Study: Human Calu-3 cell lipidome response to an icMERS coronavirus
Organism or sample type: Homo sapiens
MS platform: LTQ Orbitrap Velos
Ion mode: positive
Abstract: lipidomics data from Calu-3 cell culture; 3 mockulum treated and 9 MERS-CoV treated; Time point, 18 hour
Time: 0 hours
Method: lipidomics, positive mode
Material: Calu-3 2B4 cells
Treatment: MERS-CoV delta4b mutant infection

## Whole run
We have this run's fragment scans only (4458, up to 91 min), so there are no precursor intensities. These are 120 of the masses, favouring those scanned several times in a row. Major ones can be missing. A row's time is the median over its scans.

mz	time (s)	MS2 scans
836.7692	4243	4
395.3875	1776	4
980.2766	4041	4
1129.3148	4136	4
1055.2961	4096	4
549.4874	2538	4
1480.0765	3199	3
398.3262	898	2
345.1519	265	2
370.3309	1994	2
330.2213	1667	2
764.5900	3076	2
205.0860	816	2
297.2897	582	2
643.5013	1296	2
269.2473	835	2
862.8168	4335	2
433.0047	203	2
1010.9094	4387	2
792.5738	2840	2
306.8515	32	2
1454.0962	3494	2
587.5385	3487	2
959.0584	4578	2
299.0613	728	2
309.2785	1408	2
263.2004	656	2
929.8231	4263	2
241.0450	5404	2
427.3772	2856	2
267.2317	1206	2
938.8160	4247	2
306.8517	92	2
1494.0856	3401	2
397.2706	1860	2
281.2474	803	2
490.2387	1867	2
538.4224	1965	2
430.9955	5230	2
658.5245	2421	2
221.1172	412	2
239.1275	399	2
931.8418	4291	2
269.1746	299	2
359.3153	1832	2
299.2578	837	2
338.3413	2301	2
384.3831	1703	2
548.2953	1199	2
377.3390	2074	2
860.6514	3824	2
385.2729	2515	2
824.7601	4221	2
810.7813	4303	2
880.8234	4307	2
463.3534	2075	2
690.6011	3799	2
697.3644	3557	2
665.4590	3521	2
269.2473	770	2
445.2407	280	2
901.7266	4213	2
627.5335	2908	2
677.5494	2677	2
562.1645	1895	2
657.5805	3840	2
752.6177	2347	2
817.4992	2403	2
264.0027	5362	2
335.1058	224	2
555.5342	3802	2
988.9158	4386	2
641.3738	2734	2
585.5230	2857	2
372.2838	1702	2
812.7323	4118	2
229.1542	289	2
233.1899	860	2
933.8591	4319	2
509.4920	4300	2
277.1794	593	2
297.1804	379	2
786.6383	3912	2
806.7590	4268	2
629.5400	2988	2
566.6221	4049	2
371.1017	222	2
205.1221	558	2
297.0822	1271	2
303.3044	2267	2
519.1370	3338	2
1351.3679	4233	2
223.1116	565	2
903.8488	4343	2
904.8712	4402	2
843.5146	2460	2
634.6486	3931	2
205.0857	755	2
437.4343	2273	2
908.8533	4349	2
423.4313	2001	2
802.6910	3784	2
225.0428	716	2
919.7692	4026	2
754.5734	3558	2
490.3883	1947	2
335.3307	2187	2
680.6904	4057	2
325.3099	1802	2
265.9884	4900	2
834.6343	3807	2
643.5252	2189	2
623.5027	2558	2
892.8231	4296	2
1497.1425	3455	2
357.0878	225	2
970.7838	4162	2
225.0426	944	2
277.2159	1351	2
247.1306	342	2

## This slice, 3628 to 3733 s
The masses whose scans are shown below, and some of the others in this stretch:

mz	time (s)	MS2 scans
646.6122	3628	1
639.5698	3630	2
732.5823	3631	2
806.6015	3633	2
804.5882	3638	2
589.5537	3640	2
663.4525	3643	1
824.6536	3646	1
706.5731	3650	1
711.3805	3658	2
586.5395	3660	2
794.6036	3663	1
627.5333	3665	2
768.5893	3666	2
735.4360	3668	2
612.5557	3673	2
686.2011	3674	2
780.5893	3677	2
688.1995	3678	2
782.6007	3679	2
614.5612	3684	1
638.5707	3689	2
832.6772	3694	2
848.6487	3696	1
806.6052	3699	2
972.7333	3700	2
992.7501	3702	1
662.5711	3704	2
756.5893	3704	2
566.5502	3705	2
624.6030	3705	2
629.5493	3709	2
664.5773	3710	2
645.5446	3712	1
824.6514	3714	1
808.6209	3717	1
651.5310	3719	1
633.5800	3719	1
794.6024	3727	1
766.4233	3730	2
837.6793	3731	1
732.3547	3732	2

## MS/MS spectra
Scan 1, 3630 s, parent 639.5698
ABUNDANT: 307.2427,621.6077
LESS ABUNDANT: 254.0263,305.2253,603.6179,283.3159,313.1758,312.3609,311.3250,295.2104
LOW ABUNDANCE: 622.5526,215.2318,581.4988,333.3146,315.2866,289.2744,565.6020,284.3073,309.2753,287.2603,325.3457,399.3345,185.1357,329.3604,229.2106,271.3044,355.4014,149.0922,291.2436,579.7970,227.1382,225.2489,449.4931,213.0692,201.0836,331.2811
Ion formula probably C43H75O3+.
Annotated peaks: 307.2427 C23H31+; 305.2253 C23H29+

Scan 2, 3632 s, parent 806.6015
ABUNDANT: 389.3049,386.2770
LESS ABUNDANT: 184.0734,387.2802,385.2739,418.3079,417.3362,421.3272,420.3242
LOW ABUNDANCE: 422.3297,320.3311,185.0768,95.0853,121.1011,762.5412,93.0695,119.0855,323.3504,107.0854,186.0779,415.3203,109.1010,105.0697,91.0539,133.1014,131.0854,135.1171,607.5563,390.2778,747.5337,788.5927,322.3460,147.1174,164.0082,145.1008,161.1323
Ion formula probably C47H85NO7P+.
Annotated peaks: 418.3079 C22H45NO4P+; 417.3362 C27H45O3+; 389.3049 C25H41O3+; 385.2739 C25H37O3+; 184.0734 C5H15NO4P+

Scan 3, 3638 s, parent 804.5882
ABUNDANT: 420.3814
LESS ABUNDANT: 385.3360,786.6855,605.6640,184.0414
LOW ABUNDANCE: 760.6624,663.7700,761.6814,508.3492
Ion formula C47H83NO7P+; adduct and structure open. A better scan would help confirm this.

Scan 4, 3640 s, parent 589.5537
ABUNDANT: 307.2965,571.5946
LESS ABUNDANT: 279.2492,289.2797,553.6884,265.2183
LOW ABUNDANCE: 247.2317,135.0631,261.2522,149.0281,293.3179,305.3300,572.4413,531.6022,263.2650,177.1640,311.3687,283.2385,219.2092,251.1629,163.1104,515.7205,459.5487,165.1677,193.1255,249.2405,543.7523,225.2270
Ion formula C39H73O3+; adduct and structure open. A better scan would help confirm this.

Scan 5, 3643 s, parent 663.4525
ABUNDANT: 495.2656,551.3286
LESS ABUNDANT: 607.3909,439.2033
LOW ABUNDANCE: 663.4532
[M+H]+ of C42H63O4P; probably Tris(2,4-di-tert-butylphenyl)phosphate, CC(C)(C)c1ccc(OP(=O)(Oc2ccc(C(C)(C)C)cc2C(C)(C)C)Oc2ccc(C(C)(C)C)cc2C(C)(C)C)c(C(C)(C)C)c1 or a near isomer.
Ranked candidates for C42H63O4P [M+H]+: 0.40 Tris(2,4-di-tert-butylphenyl)phosphate, CC(C)(C)c1ccc(OP(=O)(Oc2ccc(C(C)(C)C)cc2C(C)(C)C)Oc2ccc(C(C)(C)C)cc2C(C)(C)C)c(C(C)(C)C)c1; 0.04 tris(3,5-ditert-butylphenyl) phosphate, CC(C)(C)c1cc(OP(=O)(Oc2cc(C(C)(C)C)cc(C(C)(C)C)c2)Oc2cc(C(C)(C)C)cc(C(C)(C)C)c2)cc(C(C)(C)C)c1; 0.56 other
Annotated peaks: 663.4532 C42H64O4P+ (precursor); 607.3909 C38H56O4P+ loss of C4H8; 551.3286 C34H48O4P+ loss of C8H16; 495.2656 C30H40O4P+ loss of C12H24; 439.2033 C26H32O4P+

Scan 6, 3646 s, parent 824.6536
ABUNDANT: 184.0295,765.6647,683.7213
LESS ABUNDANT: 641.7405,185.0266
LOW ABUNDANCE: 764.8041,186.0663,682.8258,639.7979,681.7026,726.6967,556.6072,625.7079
Ion formula probably C48H91NO7P+. A better scan would help confirm this.

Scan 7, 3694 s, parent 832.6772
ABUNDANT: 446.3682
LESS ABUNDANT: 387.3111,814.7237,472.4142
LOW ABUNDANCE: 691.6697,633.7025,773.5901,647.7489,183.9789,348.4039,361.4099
Ion formula probably C47H95NO8P+.
Annotated peaks: 387.3111 C22H43O5+

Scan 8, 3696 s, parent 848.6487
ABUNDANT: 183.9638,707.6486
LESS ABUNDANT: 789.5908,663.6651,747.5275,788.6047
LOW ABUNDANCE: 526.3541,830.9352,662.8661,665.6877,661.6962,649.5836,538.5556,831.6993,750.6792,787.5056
Probably PC O-40:3, C48H92NO7P, as [M+Na]+. This ion alone may not settle the call.
Annotated peaks: 747.5275 C42H77NaO7P+ loss of C6H15N; 707.6486 C45H88O3P+ loss of C3H4NNaO4; 663.6651 C44H87O3+ loss of C4H5NNaO4P; 183.9638 C2H3NO7P+

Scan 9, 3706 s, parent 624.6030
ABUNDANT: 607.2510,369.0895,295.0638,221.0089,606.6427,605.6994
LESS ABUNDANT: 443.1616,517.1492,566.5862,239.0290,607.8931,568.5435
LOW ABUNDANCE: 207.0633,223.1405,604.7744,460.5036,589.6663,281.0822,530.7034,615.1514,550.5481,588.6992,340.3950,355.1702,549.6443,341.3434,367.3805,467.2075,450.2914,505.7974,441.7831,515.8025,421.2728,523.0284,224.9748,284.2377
Reads as siloxane background ion. A better scan would help confirm this.

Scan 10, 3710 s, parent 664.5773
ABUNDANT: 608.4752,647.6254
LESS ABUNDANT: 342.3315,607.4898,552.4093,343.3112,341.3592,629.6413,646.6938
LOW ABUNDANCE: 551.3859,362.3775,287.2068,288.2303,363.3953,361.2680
Ion formula probably C41H76NO5+. What was isolated is the M+2 isotope of that ion.

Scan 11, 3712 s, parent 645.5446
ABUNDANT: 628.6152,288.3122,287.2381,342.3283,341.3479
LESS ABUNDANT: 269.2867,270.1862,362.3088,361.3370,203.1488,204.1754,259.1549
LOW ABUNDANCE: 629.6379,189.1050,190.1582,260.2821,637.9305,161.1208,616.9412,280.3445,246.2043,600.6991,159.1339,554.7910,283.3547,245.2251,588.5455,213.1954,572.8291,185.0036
Ion formula probably C41H73O5+. Some main peaks are unassigned, so the spectrum may be mixed.

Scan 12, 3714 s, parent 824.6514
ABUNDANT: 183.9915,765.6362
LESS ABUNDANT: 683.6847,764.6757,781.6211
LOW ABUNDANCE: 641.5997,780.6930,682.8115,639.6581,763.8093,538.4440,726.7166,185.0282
Ion formula probably C48H91NO7P+. A better scan would help confirm this.
Annotated peaks: 765.6362 C46H88NO5P+•; 183.9915 C7H5O4P+•

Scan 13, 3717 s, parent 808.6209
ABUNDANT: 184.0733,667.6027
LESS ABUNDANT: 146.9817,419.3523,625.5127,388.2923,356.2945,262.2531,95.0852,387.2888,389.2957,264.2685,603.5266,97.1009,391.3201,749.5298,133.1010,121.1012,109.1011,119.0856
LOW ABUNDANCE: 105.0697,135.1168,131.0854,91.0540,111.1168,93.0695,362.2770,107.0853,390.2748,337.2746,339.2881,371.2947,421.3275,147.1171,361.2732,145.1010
Ion formula probably C47H87NO7P+.
Annotated peaks: 667.6027 C45H79O3+ loss of C2H8NO4P; 419.3523 C27H47O3+; 391.3201 C25H43O3+; 387.2888 C25H39O3+; 356.2945 C24H38NO+; 337.2746 C21H37O3+; 264.2685 C18H34N+; 262.2531 C18H32N+; 184.0733 C5H15NO4P+; 135.1168 C10H15+; 133.1010 C10H13+; 131.0854 C10H11+; 121.1012 C9H13+; 119.0856 C9H11+; 111.1168 C8H15+; 109.1011 C8H13+; 107.0853 C8H11+; 105.0697 C8H9+; 97.1009 C7H13+; 95.0852 C7H11+; 93.0695 C7H9+; 91.0540 C7H7+

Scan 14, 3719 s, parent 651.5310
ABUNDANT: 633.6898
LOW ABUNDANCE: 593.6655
Ion formula C41H72NaO4+; adduct and structure open. This ion alone may not settle the call.

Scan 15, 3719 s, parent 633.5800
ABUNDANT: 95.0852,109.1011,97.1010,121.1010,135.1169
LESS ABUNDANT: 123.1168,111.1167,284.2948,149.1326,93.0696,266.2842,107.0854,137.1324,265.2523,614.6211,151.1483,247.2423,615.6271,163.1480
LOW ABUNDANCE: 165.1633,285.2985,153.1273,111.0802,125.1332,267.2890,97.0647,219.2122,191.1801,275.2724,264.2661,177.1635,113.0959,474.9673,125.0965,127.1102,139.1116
Ion formula probably C41H77O4+.
Annotated peaks: 265.2523 C18H33O+; 247.2423 C18H31+; 165.1633 C12H21+; 163.1480 C12H19+; 153.1273 C10H17O+; 151.1483 C11H19+; 149.1326 C11H17+; 137.1324 C10H17+; 135.1169 C10H15+; 123.1168 C9H15+; 121.1010 C9H13+; 111.1167 C8H15+; 109.1011 C8H13+; 107.0854 C8H11+; 97.1010 C7H13+; 95.0852 C7H11+; 93.0696 C7H9+

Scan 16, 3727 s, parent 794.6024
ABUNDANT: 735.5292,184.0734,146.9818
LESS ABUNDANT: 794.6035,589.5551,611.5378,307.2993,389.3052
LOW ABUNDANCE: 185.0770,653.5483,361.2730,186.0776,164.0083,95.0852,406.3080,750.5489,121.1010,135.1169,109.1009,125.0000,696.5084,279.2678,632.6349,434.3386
Tentatively the lipid PC O-36:2 (C44H86NO7P, [M+Na]+).
Annotated peaks: 794.6035 C44H86NNaO7P+ (precursor); 735.5292 C41H77NaO7P+ loss of C3H9N; 389.3052 C25H41O3+; 307.2993 C21H39O+; 146.9818 C2H5NaO4P+

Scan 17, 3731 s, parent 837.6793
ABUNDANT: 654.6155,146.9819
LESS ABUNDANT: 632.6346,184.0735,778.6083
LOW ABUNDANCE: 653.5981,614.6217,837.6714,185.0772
Probably SM 42:1;O2, C47H95N2O6P, as [M+Na]+.
Annotated peaks: 778.6083 C44H86NNaO6P+ loss of C3H9N; 632.6346 C42H82NO2+; 146.9819 C2H5NaO4P+

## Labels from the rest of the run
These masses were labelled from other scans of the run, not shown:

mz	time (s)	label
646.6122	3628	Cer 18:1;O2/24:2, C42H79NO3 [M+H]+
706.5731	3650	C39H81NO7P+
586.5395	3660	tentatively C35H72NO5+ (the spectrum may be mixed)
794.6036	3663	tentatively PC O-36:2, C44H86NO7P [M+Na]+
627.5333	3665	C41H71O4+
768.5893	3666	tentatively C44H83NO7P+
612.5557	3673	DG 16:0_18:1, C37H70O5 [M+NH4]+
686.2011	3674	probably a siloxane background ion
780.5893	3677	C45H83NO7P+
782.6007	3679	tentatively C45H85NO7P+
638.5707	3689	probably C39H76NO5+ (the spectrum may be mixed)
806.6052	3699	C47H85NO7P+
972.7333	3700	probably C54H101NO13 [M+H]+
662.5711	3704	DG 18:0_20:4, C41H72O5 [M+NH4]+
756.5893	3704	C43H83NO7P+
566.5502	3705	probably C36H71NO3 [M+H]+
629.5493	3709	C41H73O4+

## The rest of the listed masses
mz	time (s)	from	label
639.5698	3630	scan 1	tentatively C43H75O3+
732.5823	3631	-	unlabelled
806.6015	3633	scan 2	tentatively C47H85NO7P+
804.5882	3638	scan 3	probably C47H83NO7P+
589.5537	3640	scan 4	probably C39H73O3+
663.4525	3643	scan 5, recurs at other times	likely Tris(2,4-di-tert-butylphenyl)phosphate or an isomer, C42H63O4P [M+H]+, usually a lab contaminant (perhaps background, or a peak's tail)
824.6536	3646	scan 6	tentatively C48H91NO7P+
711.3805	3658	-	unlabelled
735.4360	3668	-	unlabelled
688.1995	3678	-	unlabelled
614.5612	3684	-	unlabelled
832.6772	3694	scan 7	tentatively C47H95NO8P+
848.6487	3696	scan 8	likely PC O-40:3, C48H92NO7P [M+Na]+
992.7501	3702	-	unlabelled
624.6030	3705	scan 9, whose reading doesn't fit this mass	unlabelled
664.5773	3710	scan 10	perhaps an isotope peak of C41H76NO5+
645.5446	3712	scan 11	tentatively C41H73O5+ (the spectrum may be mixed)
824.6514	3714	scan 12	tentatively C48H91NO7P+
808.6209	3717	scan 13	tentatively C47H87NO7P+
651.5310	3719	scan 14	probably C41H72NaO4+
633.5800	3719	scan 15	tentatively C41H77O4+
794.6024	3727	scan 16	tentatively PC O-36:2, C44H86NO7P [M+Na]+
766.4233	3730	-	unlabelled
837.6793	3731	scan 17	likely SM 42:1;O2, C47H95N2O6P [M+Na]+
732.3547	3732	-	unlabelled